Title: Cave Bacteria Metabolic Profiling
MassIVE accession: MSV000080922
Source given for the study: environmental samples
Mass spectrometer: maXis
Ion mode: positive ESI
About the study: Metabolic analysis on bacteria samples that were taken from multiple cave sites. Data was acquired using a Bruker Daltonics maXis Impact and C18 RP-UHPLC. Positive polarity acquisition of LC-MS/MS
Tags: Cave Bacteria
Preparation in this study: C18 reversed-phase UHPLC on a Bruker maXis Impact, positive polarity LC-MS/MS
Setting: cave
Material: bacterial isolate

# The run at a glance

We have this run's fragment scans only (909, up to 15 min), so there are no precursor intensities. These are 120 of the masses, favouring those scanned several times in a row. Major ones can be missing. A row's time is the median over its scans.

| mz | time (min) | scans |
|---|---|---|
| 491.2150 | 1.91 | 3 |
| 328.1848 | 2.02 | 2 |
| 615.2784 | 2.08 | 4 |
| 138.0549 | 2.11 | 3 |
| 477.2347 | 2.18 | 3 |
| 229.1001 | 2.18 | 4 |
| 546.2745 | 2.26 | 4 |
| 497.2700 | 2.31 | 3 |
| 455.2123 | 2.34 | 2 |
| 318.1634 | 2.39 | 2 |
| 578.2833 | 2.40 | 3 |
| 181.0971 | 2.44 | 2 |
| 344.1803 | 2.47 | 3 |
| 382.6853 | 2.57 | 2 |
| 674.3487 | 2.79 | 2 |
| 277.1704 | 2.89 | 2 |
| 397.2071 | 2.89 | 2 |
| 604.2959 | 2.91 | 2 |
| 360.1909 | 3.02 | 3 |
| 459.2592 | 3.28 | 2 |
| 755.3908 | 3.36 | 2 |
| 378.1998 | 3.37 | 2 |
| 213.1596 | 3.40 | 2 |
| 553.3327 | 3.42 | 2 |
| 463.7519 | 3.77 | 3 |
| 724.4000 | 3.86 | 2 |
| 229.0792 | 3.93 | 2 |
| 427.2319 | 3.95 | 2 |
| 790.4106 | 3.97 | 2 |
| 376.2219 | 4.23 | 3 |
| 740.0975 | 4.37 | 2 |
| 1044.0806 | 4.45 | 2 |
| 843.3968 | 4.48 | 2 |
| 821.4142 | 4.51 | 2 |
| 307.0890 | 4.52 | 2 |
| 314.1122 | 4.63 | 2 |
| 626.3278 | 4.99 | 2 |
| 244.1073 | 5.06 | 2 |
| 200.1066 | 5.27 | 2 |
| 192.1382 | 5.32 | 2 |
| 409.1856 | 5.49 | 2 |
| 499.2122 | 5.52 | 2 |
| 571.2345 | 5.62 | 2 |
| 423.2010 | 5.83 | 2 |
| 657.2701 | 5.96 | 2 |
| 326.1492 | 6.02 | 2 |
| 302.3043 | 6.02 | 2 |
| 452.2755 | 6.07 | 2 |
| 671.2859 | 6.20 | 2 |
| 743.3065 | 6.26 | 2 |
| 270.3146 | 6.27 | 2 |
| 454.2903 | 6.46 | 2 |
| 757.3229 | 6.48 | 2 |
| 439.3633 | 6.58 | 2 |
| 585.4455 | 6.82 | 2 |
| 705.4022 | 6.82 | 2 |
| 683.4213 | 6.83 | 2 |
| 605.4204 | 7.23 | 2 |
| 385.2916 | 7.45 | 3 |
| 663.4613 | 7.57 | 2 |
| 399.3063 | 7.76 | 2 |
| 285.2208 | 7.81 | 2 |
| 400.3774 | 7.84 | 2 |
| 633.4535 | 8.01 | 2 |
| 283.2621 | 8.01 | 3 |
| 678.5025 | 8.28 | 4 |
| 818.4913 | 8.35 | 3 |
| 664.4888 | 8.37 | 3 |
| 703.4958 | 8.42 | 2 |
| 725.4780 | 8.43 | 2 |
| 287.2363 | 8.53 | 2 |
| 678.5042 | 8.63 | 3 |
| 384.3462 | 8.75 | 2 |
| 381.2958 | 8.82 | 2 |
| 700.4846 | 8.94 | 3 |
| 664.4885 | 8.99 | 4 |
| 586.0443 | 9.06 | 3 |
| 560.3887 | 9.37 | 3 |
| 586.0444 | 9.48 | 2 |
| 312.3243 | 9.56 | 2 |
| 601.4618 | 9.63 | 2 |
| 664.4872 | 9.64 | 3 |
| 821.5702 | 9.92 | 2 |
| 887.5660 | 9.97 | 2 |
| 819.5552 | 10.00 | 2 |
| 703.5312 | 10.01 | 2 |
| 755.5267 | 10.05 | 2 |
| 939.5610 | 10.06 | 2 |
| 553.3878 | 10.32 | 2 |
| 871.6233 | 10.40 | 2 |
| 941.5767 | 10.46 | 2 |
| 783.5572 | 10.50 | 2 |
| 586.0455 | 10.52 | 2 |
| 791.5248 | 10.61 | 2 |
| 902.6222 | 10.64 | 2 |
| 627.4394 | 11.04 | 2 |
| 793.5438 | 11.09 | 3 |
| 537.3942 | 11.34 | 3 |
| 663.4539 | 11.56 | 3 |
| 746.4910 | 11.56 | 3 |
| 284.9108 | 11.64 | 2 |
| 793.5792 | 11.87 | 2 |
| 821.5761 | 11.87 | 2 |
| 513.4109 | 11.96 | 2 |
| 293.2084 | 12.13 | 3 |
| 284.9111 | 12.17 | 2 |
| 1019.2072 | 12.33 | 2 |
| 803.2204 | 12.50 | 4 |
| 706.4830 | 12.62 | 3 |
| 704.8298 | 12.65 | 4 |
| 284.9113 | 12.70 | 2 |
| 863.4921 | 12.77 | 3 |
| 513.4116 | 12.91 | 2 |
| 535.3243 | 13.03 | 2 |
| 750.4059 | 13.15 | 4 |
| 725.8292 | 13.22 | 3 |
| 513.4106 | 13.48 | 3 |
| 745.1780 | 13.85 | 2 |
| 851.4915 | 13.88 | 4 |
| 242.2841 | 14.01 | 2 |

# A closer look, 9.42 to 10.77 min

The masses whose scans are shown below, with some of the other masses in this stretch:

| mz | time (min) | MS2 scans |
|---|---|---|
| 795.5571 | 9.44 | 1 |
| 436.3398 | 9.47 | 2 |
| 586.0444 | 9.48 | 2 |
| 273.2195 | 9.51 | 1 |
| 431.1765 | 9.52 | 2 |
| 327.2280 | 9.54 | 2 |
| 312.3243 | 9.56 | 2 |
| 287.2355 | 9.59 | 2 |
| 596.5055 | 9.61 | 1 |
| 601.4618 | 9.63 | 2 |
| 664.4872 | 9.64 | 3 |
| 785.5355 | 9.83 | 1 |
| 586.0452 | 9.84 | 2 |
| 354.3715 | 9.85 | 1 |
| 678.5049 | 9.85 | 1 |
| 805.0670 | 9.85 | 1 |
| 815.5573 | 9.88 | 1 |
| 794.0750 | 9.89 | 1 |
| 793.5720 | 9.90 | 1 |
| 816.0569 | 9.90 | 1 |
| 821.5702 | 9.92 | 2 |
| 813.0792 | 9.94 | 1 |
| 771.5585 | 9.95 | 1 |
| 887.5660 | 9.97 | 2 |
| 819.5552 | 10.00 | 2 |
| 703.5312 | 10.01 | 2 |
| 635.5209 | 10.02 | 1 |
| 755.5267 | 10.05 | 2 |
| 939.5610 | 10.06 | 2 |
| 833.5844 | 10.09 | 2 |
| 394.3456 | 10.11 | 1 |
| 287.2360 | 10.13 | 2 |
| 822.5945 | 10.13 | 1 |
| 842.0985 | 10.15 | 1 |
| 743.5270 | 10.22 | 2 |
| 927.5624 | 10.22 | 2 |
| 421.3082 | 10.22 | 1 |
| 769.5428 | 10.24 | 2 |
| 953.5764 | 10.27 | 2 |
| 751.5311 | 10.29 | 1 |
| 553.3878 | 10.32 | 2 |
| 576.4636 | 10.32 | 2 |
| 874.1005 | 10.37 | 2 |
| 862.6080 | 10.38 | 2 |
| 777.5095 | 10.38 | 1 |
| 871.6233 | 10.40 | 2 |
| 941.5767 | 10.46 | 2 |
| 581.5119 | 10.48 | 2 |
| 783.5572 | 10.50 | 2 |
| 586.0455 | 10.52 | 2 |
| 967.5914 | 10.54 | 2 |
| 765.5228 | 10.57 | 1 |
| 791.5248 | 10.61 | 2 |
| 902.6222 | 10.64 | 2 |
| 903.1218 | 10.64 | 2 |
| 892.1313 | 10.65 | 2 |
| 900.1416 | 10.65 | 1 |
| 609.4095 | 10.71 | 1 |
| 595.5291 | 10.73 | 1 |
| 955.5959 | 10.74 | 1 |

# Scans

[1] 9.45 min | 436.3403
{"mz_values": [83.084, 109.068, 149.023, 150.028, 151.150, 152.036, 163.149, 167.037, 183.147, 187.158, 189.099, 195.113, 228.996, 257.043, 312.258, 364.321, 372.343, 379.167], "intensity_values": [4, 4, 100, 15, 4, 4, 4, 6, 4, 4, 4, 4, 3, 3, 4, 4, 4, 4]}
Ion formula probably C26H46NO4+.
Peaks: 83.084 C6H11+; 149.023 C8H5O3+
Candidates for C26H42O4 [M+NH4]+, with the chance of each: Dinonyl phthalate, CCCCCCCCCOC(=O)c1ccccc1C(=O)OCCCCCCCCC (0.08); Octyl decyl phthalate, CCCCCCCCCCOC(=O)c1ccccc1C(=O)OCCCCCCCC (0.03); not listed (0.89)

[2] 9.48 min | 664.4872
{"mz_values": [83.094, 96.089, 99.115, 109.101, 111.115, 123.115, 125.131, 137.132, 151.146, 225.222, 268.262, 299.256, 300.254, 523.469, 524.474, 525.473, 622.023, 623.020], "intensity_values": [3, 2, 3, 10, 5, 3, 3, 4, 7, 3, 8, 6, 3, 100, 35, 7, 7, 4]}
[M+H]+ of PE 30:0, C35H70NO8P (rule-based lipid annotation).
Peaks: 109.101 C8H13+; 268.262 C17H34NO+; 299.256 C18H35O3+; 523.469 C33H63O4+

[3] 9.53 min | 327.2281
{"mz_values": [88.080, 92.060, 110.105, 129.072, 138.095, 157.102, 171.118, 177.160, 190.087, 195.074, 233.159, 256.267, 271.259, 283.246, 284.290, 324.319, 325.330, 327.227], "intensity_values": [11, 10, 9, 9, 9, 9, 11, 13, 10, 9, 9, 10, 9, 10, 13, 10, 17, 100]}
Composition C20H32NaO2+; not identified further. This ion alone may not settle the call.

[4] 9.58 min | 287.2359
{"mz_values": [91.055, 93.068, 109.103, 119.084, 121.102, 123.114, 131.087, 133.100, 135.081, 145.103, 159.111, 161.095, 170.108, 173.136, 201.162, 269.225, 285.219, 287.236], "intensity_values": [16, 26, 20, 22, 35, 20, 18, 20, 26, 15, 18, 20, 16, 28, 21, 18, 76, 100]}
Composition C20H31O+; not identified further.
Peaks: 91.055 C7H7+; 93.068 C7H9+; 109.103 C8H13+; 119.084 C9H11+; 121.102 C9H13+; 131.087 C10H11+; 133.100 C10H13+; 135.081 C9H11O+; 145.103 C11H13+; 161.095 C11H13O+; 201.162 C15H21+ loss of C5H10O; 269.225 C20H29+ loss of H2O; 287.236 precursor

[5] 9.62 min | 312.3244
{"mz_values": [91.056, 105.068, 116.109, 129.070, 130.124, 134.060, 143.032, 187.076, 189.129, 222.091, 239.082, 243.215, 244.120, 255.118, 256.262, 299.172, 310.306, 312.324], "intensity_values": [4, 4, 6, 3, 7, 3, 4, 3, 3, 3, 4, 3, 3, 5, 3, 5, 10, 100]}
Ion formula probably C20H42NO+. A better scan would help confirm this.

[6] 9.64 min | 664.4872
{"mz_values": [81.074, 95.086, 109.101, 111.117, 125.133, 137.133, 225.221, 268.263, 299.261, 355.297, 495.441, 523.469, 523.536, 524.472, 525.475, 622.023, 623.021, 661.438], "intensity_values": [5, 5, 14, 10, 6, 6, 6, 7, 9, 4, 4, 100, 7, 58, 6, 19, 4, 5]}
Lipid: PE 30:0 (C35H70NO8P, [M+H]+).
Peaks: 95.086 C7H11+; 109.101 C8H13+; 111.117 C8H15+; 125.133 C9H17+; 137.133 C10H17+; 225.221 C15H29O+; 268.263 C17H34NO+; 355.297 C25H39O+; 495.441 C31H59O4+; 523.469 C33H63O4+

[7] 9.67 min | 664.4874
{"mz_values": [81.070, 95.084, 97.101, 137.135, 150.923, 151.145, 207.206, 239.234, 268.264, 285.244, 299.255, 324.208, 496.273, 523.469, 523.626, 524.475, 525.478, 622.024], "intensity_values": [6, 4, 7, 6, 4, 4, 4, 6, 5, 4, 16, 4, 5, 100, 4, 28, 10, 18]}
Level 3: PE 30:0 | C35H70NO8P | [M+H]+. Only the total of carbons and double bonds is known.
Peaks: 81.070 C6H9+; 97.101 C7H13+; 268.264 C17H34NO+; 285.244 C17H33O3+; 299.255 C18H35O3+; 523.469 C33H63O4+

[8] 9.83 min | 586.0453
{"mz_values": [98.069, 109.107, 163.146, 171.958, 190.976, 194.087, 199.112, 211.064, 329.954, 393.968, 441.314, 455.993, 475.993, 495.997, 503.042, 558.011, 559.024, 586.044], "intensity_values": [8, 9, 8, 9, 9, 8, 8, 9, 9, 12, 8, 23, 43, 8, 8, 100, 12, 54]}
Mass differences fit C2H4 to 558.011. Formula candidates: C15H23N3NaO16P2+ 0.22. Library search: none.

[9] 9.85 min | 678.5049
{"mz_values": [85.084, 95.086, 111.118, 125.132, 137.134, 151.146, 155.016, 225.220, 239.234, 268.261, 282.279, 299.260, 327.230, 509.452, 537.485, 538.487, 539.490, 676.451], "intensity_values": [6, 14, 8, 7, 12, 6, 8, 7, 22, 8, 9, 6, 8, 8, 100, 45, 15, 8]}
Fragments are those of a phosphatidylethanolamine. Mass fits PE 31:0, C36H72NO8P, as [M+H]+.
Peaks: 95.086 C7H11+; 111.118 C8H15+; 125.132 C9H17+; 137.134 C10H17+; 225.220 C15H29O+; 268.261 C17H34NO+; 282.279 C18H36NO+; 299.260 C18H35O3+; 537.485 C34H65O4+

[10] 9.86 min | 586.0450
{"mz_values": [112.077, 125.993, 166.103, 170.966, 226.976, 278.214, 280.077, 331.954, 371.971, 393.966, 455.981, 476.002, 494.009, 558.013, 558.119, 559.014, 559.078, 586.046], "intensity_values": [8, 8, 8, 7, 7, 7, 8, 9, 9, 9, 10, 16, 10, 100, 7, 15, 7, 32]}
Mass differences fit C2H4 to 558.013. Small ions: 112.077 C6H10NO+. No formula scored well. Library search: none.

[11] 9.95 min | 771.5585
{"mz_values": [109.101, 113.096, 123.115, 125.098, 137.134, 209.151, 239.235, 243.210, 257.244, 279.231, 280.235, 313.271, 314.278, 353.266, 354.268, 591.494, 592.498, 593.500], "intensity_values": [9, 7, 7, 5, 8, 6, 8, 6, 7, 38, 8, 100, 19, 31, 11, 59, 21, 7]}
Mass differences fit C6H12O6 to 591.494. Small ions: 137.134 C10H17+. No formula scored well. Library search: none.

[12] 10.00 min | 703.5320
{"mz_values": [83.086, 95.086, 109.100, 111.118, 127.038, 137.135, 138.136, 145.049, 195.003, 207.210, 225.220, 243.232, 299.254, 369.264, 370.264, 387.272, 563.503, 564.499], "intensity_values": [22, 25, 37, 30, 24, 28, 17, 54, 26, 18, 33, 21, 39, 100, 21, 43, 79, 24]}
Ion C39H75O10+, likely [M+H]+ of C39H74O10; structure open.
Peaks: 83.086 C6H11+; 95.086 C7H11+; 109.100 C8H13+; 111.118 C8H15+; 127.038 C6H7O3+; 145.049 C6H9O4+; 207.210 C15H27+; 225.220 C15H29O+; 243.232 C15H31O2+; 369.264 C21H37O5+; 387.272 C21H39O6+; 563.503 C36H67O4+

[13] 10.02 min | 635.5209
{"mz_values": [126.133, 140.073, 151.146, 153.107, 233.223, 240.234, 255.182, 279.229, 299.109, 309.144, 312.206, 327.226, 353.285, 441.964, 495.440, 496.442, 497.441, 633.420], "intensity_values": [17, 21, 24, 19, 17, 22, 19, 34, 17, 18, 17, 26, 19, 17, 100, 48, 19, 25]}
No formula scored well. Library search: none.

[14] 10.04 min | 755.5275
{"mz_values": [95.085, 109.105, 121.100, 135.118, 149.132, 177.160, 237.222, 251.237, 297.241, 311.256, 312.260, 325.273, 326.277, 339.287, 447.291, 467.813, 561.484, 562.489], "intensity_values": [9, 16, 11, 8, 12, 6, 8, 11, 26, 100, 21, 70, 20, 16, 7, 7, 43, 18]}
Small ions: 135.118 C10H15+. No formula scored well. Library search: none.

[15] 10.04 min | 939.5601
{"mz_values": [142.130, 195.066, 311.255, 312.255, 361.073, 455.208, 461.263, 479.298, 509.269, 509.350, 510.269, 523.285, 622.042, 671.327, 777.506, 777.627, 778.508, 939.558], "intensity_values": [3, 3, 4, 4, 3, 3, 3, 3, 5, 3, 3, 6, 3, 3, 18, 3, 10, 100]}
Mass differences fit C6H10O5 to 777.506. No formula scored well. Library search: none.

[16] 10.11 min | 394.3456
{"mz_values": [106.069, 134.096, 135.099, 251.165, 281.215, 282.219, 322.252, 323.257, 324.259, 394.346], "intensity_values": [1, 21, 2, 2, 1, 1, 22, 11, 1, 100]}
[M+H]+ of DODPA (C28H43N); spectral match. CC(C)(C)CC(C)(C)c1ccc(Nc2ccc(C(C)(C)CC(C)(C)C)cc2)cc1.
Peaks: 134.096 C9H12N+; 322.252 C23H32N+ from *C(C)(C)c1ccc(Nc2ccc(C(C)(C)CC(C)(C)C)cc2)cc1; 394.346 precursor

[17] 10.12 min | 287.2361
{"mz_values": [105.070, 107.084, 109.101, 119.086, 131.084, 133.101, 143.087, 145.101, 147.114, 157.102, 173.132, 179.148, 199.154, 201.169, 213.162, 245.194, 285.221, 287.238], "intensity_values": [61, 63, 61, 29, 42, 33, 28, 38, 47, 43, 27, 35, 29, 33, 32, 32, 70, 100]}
Ion C20H31O+, likely [M+H]+ of C20H30O; structure open.
Peaks: 105.070 C8H9+; 109.101 C8H13+; 119.086 C9H11+; 131.084 C10H11+; 133.101 C10H13+; 143.087 C11H11+; 145.101 C11H13+; 157.102 C12H13+; 173.132 C13H17+; 213.162 C16H21+ loss of C4H10O; 287.238 precursor

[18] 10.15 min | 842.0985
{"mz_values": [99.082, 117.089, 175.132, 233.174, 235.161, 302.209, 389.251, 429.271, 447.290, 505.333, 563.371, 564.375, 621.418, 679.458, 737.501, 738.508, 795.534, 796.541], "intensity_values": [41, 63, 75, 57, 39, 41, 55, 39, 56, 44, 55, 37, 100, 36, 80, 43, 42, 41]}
Small ions: 99.082 C6H11O+. No formula scored well. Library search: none.

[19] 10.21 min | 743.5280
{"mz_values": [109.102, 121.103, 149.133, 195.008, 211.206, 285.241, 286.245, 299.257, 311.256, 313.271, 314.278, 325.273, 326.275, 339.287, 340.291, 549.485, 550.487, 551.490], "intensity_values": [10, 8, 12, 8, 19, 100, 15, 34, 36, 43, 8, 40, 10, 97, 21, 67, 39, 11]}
Small ions: 149.133 C11H17+, 121.103 C9H13+, 109.102 C8H13+. No formula scored well. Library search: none.

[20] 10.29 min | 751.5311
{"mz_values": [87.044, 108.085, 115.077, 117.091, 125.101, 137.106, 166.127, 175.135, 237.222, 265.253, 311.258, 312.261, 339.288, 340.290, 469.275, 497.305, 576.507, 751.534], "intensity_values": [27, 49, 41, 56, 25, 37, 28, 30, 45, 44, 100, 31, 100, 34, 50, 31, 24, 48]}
Small ions: 115.077 C6H11O2+, 87.044 C4H7O2+. No formula scored well. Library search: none.

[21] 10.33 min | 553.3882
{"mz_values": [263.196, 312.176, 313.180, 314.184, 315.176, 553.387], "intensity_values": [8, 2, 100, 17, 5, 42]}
Ion C30H58NaO5S+, likely [M+Na]+ of C30H58O5S; structure open.
Peaks: 263.196 C15H28NaO2+; 553.387 precursor
Candidates for C30H58O5S [M+Na]+, with the chance of each: Didodecyl 3,3'-sulphinylbispropionate, CCCCCCCCCCCCOC(=O)CC[S+]([O-])CCC(=O)OCCCCCCCCCCCC (0.37); not listed (0.63)

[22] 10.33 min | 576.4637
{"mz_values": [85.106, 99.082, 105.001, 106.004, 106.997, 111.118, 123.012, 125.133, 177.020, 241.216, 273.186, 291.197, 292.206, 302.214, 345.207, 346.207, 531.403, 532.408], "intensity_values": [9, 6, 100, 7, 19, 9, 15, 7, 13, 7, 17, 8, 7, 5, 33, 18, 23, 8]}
Ion C32H66NO5S+, likely [M+NH4]+ of C32H62O5S; structure open.
Peaks: 99.082 C6H11O+; 105.001 C3H5O2S+; 111.118 C8H15+; 123.012 C3H7O3S+; 125.133 C9H17+; 241.216 C15H29O2+; 531.403 C30H59O5S+ loss of C2H7N

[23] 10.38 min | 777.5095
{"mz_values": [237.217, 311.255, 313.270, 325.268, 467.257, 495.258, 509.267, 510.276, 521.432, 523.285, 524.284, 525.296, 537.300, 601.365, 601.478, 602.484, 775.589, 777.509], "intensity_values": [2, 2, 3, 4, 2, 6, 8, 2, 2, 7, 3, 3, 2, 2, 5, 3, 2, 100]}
Mass differences fit C6H8O6 to 601.478. No formula scored well. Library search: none.

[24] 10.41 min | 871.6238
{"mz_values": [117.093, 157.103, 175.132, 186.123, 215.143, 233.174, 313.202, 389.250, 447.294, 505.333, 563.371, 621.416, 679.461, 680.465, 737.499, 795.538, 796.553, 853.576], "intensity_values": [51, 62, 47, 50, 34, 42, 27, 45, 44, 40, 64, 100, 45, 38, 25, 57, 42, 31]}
Small ions: 117.093 C6H13O2+. No formula scored well. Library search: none.

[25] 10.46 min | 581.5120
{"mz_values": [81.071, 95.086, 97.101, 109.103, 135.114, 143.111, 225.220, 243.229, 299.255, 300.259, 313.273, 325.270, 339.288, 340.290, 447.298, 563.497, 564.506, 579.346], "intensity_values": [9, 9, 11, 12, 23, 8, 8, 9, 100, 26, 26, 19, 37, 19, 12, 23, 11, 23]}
Ion C36H69O5+, likely [M+H]+ of C36H68O5; structure open.
Peaks: 81.071 C6H9+; 95.086 C7H11+; 97.101 C7H13+; 225.220 C15H29O+; 299.255 C18H35O3+; 313.273 C19H37O3+; 339.288 C21H39O3+; 563.497 C36H67O4+ loss of H2O

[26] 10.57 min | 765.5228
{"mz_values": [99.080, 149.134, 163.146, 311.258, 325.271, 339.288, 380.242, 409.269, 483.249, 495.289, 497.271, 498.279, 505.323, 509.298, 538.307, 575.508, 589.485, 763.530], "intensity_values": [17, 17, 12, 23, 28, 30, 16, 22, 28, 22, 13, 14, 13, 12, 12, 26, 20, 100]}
Mass differences fit C6H8O6 to 589.485. Small ions: 149.134 C11H17+. No formula scored well. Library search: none.

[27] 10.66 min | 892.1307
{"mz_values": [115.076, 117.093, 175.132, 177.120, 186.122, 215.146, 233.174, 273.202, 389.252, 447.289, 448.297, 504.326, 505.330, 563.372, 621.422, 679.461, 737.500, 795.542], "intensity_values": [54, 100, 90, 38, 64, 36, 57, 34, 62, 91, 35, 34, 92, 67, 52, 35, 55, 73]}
Small ions: 117.093 C6H13O2+. No formula scored well. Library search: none.

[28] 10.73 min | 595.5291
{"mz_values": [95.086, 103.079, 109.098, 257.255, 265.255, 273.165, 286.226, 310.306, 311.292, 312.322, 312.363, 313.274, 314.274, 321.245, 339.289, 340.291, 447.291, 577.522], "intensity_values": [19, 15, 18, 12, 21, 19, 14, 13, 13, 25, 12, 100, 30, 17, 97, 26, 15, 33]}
Ion formula probably C37H71O5+.
Peaks: 95.086 C7H11+; 265.255 C18H33O+; 311.292 C20H39O2+; 313.274 C19H37O3+; 321.245 C20H33O3+; 339.289 C21H39O3+; 577.522 C37H69O4+ loss of H2O

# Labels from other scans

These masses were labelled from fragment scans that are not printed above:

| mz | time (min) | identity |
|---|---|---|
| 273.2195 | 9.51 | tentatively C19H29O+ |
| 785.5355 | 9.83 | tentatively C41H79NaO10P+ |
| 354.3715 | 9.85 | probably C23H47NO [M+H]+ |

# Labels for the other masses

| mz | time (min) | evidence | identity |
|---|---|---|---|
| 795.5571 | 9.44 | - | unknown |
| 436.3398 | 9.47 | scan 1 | tentatively C26H46NO4+ |
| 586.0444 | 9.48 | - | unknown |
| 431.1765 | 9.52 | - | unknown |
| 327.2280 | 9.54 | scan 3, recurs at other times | probably C20H32NaO2+ (perhaps background, or a peak's tail) |
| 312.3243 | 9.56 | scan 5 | tentatively C20H42NO+ |
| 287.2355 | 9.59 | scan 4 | C20H31O+ |
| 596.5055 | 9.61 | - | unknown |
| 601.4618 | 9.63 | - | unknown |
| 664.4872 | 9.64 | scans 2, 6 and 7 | PE 30:0, C35H70NO8P [M+H]+ |
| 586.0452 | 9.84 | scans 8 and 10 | unknown |
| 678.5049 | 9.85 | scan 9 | PE 31:0, C36H72NO8P [M+H]+ |
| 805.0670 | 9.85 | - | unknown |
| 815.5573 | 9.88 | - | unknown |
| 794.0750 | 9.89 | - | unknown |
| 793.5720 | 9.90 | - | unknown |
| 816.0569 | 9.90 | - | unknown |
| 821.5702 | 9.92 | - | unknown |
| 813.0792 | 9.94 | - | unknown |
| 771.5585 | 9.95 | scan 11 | unknown |
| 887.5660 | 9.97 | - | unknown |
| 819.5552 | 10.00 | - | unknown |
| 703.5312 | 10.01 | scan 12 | probably C39H74O10 [M+H]+ |
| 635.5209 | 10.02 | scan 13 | unknown |
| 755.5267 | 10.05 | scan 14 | unknown |
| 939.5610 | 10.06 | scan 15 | unknown |
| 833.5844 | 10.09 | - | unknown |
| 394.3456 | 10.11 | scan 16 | putatively DODPA, C28H43N [M+H]+, usually a lab contaminant |
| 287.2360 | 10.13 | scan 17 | probably C20H30O [M+H]+ |
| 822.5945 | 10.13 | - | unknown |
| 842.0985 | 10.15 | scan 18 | unknown |
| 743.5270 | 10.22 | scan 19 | unknown |
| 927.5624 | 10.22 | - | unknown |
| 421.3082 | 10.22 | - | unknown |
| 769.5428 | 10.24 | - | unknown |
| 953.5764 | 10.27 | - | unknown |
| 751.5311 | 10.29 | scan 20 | unknown |
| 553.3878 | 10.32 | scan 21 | probably C30H58O5S [M+Na]+ |
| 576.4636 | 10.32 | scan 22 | probably C32H62O5S [M+NH4]+ |
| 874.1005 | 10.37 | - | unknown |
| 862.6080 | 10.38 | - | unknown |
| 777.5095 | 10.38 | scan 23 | unknown |
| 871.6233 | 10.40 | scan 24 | unknown |
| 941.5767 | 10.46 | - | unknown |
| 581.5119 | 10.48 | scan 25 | probably C36H68O5 [M+H]+ |
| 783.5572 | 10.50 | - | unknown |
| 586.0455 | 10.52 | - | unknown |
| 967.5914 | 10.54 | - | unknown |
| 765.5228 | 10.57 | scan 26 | unknown |
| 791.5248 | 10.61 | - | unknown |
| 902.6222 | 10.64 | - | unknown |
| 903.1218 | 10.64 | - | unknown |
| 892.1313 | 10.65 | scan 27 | unknown |
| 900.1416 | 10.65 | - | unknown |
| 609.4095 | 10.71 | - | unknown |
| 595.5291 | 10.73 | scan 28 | tentatively C37H71O5+ |
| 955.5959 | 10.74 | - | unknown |